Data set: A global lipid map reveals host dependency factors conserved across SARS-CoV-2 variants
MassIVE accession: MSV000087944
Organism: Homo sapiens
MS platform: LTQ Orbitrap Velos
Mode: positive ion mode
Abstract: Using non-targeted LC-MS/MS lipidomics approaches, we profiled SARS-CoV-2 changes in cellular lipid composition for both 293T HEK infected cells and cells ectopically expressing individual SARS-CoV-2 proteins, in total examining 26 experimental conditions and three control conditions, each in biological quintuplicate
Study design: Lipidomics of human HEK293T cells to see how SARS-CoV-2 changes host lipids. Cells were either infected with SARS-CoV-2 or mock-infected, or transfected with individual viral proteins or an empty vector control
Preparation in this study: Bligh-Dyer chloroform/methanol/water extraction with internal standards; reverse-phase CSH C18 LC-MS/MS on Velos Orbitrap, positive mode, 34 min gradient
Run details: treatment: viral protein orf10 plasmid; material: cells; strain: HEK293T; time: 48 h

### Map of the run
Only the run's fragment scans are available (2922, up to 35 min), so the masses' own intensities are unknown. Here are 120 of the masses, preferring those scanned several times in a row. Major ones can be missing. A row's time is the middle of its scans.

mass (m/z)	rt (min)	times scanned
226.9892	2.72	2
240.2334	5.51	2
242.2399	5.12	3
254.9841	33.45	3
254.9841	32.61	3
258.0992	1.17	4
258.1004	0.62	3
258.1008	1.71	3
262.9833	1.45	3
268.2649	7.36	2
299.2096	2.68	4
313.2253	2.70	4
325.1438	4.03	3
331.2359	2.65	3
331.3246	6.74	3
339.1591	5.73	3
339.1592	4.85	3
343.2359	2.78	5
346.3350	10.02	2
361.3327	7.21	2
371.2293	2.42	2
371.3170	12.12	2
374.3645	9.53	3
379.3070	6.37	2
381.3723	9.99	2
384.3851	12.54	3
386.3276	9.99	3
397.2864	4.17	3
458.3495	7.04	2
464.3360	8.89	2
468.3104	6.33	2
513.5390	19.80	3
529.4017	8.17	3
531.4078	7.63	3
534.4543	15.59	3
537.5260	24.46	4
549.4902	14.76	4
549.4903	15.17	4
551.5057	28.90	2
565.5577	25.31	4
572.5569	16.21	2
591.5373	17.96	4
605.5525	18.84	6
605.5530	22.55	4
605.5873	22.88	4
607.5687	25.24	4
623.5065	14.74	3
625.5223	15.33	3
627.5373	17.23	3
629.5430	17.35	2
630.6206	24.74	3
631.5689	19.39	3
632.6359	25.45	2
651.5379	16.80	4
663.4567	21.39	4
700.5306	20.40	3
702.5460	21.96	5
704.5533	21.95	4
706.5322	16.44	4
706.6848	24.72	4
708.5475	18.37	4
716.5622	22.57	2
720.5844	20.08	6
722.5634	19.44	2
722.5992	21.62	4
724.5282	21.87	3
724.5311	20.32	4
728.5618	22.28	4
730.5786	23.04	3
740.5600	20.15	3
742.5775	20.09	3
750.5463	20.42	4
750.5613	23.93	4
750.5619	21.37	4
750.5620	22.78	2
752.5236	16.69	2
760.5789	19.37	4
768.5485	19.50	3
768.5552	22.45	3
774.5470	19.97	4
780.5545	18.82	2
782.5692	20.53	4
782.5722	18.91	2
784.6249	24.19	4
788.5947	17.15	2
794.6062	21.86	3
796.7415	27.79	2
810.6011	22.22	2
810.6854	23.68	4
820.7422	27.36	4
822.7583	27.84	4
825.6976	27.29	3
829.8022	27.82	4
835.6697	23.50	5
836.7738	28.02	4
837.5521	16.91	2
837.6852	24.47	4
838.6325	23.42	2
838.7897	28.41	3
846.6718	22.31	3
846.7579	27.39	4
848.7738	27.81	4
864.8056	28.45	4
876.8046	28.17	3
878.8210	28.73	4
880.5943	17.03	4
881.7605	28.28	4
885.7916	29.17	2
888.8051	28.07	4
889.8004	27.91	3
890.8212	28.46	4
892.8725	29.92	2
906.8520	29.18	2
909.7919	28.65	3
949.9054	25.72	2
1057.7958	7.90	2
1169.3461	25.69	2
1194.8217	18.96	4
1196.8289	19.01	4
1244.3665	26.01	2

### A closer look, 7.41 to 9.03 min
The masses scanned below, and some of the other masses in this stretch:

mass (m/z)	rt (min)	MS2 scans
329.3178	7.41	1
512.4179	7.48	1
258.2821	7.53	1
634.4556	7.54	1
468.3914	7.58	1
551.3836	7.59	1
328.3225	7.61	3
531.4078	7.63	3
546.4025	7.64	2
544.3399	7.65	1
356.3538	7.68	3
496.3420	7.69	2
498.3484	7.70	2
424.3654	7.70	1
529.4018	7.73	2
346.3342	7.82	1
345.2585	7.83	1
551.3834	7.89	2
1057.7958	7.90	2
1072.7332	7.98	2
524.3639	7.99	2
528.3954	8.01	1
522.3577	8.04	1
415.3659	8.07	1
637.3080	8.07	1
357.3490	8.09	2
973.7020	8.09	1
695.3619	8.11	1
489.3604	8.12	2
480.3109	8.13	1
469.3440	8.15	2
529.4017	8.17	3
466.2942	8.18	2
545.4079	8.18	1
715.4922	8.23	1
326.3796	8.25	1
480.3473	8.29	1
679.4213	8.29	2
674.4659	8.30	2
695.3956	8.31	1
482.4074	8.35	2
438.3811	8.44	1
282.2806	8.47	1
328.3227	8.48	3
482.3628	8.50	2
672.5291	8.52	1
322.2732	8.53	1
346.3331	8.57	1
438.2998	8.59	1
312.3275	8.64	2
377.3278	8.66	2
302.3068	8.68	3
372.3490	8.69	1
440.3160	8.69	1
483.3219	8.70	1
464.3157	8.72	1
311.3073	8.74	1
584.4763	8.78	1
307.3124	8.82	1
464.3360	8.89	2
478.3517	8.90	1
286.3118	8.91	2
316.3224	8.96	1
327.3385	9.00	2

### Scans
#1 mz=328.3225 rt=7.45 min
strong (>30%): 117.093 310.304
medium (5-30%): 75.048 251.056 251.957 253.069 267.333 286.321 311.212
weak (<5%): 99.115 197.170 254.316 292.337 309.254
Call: Best ion formula, uncertain: C20H42NO2+. Some main peaks are unassigned, so the spectrum may be mixed.

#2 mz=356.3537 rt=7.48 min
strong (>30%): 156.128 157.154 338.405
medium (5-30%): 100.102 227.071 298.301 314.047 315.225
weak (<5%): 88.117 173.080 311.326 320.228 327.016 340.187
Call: The ion is C22H46NO2+. Some main peaks are unassigned, so the spectrum may be mixed.

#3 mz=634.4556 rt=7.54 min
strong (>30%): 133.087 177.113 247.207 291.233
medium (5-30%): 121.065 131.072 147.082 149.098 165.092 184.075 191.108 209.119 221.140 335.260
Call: Nonoxynol-9, CCCCCCCCCc1ccc(OCCOCCOCCOCCOCCOCCOCCOCCOCCO)cc1 or a close isomer (C33H60O10, [M+NH4]+). Class: Phenol ethers.
Structure candidates for C33H60O10 [M+NH4]+, most likely first: 0.37 Nonoxynol-9, CCCCCCCCCc1ccc(OCCOCCOCCOCCOCCOCCOCCOCCOCCO)cc1 | 0.06 CCC(C)CC(C)(CC)c1ccc(OCCOCCOCCOCCOCCOCCOCCOCCOCCO)cc1 | 0.05 CCC(C)CCC(CC)c1ccc(OCCOCCOCCOCCOCCOCCOCCOCCOCCO)cc1 | 0.04 CCCCCCC(C)(C)c1ccc(OCCOCCOCCOCCOCCOCCOCCOCCOCCO)cc1 | 0.48 other
Fragment ions: 121.065: C8H9O+ | 131.072: C6H11O3+ | 133.087: C6H13O3+ | 147.082: C10H11O+ | 149.098: C10H13O+ | 165.092: C10H13O2+ | 177.113: C8H17O4+ | 191.108: C12H15O2+ | 247.207: C17H27O+ | 291.233: C19H31O2+ | 335.260: C21H35O3+

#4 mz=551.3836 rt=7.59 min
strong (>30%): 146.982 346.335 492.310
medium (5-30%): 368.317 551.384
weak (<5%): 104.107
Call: Best ion formula, uncertain: C32H52N2NaO4+. This ion alone may not settle the call.
Fragment ions: 346.335: C23H42N2+• | 368.317: C22H42NO3+ | 492.310: C29H43NNaO4+ loss of C3H9N | 551.384: C32H52N2NaO4+ precursor

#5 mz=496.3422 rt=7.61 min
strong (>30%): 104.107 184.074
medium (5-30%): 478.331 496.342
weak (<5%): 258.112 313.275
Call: Level 3: LPC 16:0 | C24H50NO7P | [M+H]+.
Fragment ions: 104.107: C5H14NO+ | 184.074: C5H15NO4P+ | 478.331: C24H49NO6P+ loss of H2O | 496.342: C24H51NO7P+ precursor

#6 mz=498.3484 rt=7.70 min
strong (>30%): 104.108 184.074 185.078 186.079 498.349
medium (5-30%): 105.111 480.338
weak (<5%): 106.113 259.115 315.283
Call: Best ion formula, uncertain: C24H51NO7P+. The selected precursor is its M+2 isotope peak.

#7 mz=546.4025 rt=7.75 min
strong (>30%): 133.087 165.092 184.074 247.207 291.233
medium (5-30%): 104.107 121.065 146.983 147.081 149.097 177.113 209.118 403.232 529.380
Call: Candidate ion formulas, none certain: C29H56NO8+ 0.86. Assuming C29H56NO8+: peaks explained: 291.233 C19H31O2+, 247.207 C17H27O+, 209.118 C12H17O3+, 165.092 C10H13O2+, 149.097 C10H13O+, 147.081 C10H11O+, 121.065 C8H9O+. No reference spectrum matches.

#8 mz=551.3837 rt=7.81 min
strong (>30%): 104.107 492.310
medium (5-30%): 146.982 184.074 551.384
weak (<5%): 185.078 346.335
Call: The ion is C32H52N2NaO4+. This ion alone may not settle the call.
Fragment ions: 104.107: C5H14NO+ | 492.310: C29H43NNaO4+ loss of C3H9N | 551.384: C32H52N2NaO4+ precursor

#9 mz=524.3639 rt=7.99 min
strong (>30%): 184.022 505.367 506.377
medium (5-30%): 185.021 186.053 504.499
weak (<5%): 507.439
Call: Best ion formula, uncertain: C26H53NO7P+. The selected precursor is its M+2 isotope peak.

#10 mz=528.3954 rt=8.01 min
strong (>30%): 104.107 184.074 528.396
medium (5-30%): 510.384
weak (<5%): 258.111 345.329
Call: Neutral losses: H2O to 510.384. Fragments with one fitting formula: 104.107 C5H14NO+. No formula scored well. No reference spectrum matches.

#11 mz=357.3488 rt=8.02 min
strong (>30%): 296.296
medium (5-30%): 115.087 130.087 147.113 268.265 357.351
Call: Likely formula C21H44N2O2 ([M+H]+, ion C21H45N2O2+).
Structure candidates for C21H44N2O2 [M+H]+, most likely first: 0.15 3-(hexadecanoylamino)-N,N-dimethylpropan-1-amine oxide, CCCCCCCCCCCCCCCC(=O)NCCC[N+](C)(C)[O-] | 0.07 N-[3-(2-hydroxyethylamino)propyl]hexadecanamide, CCCCCCCCCCCCCCCC(=O)NCCCNCCO | 0.78 other
Fragment ions: 115.087: C5H11N2O+ | 130.087: C6H12NO2+ | 147.113: C6H15N2O2+ | 268.265: C17H34NO+ loss of C4H11NO | 296.296: C19H38NO+ loss of C2H7NO | 357.351: C21H45N2O2+ precursor

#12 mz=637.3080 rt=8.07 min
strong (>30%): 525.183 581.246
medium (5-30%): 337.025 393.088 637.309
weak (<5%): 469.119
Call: Neutral losses: C4H8 to 581.246. Candidate ion formulas, none certain: C27H50NaO15+ 0.28; C28H46N4NaO11+ 0.19. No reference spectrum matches.

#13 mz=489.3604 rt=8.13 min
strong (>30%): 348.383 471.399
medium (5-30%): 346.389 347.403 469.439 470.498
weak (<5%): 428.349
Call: Best ion formula, uncertain: C30H49O5+. A better scan would help confirm this. Some main peaks are unassigned, so the spectrum may be mixed.

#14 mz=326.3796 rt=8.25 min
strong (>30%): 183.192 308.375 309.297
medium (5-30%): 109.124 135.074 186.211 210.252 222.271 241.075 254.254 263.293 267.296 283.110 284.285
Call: Best ion formula, uncertain: C22H48N+. Some main peaks are unassigned, so the spectrum may be mixed.

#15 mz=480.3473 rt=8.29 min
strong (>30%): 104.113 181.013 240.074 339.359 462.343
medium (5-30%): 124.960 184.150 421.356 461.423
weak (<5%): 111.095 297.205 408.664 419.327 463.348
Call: Best ion formula, uncertain: C24H51NO6P+. A better scan would help confirm this.

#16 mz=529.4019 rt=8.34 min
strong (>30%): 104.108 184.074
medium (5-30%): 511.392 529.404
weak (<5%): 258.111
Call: Formula only (level 4): ion C32H53N2O4+; adduct uncertain.
Fragment ions: 104.108: C5H14NO+ | 511.392: C32H51N2O3+ loss of H2O | 529.404: C32H53N2O4+ precursor

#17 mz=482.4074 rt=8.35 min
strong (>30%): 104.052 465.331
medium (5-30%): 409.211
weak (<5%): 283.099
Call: Best ion formula, uncertain: C25H56NO7+. A better scan would help confirm this. Some main peaks are unassigned, so the spectrum may be mixed.

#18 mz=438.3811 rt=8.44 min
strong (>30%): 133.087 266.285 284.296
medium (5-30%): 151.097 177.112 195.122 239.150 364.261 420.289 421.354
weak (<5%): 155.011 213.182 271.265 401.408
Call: Best ion formula, uncertain: C23H52NO6+. A better scan would help confirm this. Some main peaks are unassigned, so the spectrum may be mixed.

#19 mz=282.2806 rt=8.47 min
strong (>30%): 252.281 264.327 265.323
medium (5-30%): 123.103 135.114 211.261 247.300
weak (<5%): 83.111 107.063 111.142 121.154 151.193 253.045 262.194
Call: The ion is C18H36NO+. A better scan would help confirm this. Some main peaks are unassigned, so the spectrum may be mixed.

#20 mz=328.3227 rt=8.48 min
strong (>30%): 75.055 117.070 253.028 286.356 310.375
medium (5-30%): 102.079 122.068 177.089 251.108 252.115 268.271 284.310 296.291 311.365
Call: Best ion formula, uncertain: C20H42NO2+. Some main peaks are unassigned, so the spectrum may be mixed.

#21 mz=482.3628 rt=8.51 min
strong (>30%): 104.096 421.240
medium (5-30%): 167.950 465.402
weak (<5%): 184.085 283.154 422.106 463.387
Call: The ion is C24H53NO6P+. A better scan would help confirm this. Some main peaks are unassigned, so the spectrum may be mixed.

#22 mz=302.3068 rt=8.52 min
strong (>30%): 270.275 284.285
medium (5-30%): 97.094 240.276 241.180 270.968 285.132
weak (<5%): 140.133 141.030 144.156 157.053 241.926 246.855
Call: Best ion formula, uncertain: C18H40NO2+. Some main peaks are unassigned, so the spectrum may be mixed.

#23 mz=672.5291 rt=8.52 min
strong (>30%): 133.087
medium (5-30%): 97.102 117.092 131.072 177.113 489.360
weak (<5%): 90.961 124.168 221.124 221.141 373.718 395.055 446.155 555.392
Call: [M+NH4]+ of C34H70O11; a weak lead is CCCCCCCCCCCCCCOCCOCCOCCOCCOCCOCCOCCOCCOCCOCCO or something close to it. Class: Organooxygen compounds.
Structure candidates for C34H70O11 [M+NH4]+, most likely first: 0.47 CCCCCCCCCCCCCCOCCOCCOCCOCCOCCOCCOCCOCCOCCOCCO | 0.53 other
Fragment ions: 97.102: C7H13+ | 117.092: C6H13O2+ | 131.072: C6H11O3+ | 133.087: C6H13O3+ | 177.113: C8H17O4+

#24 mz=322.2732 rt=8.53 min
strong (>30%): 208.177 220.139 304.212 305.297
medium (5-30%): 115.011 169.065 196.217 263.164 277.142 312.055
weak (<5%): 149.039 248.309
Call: The ion is C18H37NNaO2+. This ion alone may not settle the call. Some main peaks are unassigned, so the spectrum may be mixed.

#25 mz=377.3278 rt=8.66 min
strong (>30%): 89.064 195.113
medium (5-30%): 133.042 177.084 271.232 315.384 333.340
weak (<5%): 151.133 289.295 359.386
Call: The ion is C21H45O5+. A better scan would help confirm this. Some main peaks are unassigned, so the spectrum may be mixed.

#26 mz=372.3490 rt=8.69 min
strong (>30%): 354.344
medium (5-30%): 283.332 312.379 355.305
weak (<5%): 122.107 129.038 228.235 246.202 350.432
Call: Best ion formula, uncertain: C22H46NO3+.

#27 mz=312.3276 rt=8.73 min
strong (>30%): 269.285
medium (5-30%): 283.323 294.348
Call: Best ion formula, uncertain: C20H42NO+. This ion alone may not settle the call.
Fragment ions: 269.285: C18H37O+ loss of C2H5N

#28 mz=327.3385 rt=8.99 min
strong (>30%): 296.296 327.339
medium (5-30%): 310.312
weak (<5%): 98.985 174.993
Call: Likely formula C20H42N2O ([M+H]+, ion C20H43N2O+).
Structure candidates for C20H42N2O [M+H]+, most likely first: 0.29 N-[3-(methylamino)propyl]hexadecanamide, CCCCCCCCCCCCCCCC(=O)NCCCNC | 0.71 other
Fragment ions: 296.296: C19H38NO+ loss of CH5N | 310.312: C20H40NO+ loss of NH3 | 327.339: C20H43N2O+ precursor

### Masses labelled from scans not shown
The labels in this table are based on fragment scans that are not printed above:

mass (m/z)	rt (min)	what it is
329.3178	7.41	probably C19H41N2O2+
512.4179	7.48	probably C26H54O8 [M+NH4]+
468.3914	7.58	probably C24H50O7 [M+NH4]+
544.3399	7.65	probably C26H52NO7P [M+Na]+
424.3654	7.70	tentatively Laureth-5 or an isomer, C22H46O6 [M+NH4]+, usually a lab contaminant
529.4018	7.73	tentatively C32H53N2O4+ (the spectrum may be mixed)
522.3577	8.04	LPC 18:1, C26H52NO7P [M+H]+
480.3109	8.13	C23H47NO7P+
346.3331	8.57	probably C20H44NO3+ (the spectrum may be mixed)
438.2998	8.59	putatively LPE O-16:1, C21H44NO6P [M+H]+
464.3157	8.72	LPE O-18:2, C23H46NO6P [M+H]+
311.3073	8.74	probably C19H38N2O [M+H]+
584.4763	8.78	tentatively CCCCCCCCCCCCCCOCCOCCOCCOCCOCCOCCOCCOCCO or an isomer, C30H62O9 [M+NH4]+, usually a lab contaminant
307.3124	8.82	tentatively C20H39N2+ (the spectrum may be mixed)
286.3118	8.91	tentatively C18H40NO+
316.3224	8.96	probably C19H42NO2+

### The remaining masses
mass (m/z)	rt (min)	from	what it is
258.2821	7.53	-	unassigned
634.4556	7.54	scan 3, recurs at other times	Nonoxynol-9 or an isomer, C33H60O10 [M+NH4]+, usually a lab contaminant (perhaps background, or a peak's tail)
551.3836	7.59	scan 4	tentatively C32H52N2NaO4+
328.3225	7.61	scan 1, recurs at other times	tentatively C20H42NO2+ (the spectrum may be mixed) (perhaps background, or a peak's tail)
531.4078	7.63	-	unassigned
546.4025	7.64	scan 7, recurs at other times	unassigned (perhaps background, or a peak's tail)
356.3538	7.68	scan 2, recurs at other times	probably C22H46NO2+ (the spectrum may be mixed) (perhaps background, or a peak's tail)
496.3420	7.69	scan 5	LPC 16:0, C24H50NO7P [M+H]+
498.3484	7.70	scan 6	perhaps an isotope peak of C24H51NO7P+
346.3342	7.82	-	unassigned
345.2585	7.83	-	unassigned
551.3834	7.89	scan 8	probably C32H52N2NaO4+
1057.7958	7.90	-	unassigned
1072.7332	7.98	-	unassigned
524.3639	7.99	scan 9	perhaps an isotope peak of C26H53NO7P+
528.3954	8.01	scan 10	unassigned
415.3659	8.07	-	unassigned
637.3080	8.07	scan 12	unassigned
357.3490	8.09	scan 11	probably C21H44N2O2 [M+H]+
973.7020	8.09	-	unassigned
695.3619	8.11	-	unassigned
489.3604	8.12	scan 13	tentatively C30H49O5+ (the spectrum may be mixed)
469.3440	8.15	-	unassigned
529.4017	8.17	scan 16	C32H53N2O4+
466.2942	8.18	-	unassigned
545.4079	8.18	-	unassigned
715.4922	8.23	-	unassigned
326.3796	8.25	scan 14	tentatively C22H48N+ (the spectrum may be mixed)
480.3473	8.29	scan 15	tentatively C24H51NO6P+
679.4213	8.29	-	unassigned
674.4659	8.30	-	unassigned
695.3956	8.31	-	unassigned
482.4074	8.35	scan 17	tentatively C25H56NO7+ (the spectrum may be mixed)
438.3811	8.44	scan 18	tentatively C23H52NO6+ (the spectrum may be mixed)
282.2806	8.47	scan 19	probably C18H36NO+ (the spectrum may be mixed)
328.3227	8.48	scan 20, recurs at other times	tentatively C20H42NO2+ (the spectrum may be mixed) (perhaps background, or a peak's tail)
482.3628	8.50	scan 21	probably C24H53NO6P+ (the spectrum may be mixed)
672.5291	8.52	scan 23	tentatively CCCCCCCCCCCCCCOCCOCCOCCOCCOCCOCCOCCOCCOCCOCCO or an isomer, C34H70O11 [M+NH4]+, usually a lab contaminant
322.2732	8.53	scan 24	probably C18H37NNaO2+ (the spectrum may be mixed)
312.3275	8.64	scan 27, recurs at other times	tentatively C20H42NO+ (perhaps background, or a peak's tail)
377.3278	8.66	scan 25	probably C21H45O5+ (the spectrum may be mixed)
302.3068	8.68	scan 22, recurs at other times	tentatively C18H40NO2+ (the spectrum may be mixed) (perhaps background, or a peak's tail)
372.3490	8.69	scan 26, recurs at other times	tentatively C22H46NO3+ (perhaps background, or a peak's tail)
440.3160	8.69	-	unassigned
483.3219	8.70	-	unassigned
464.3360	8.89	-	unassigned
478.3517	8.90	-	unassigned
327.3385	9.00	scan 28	probably C20H42N2O [M+H]+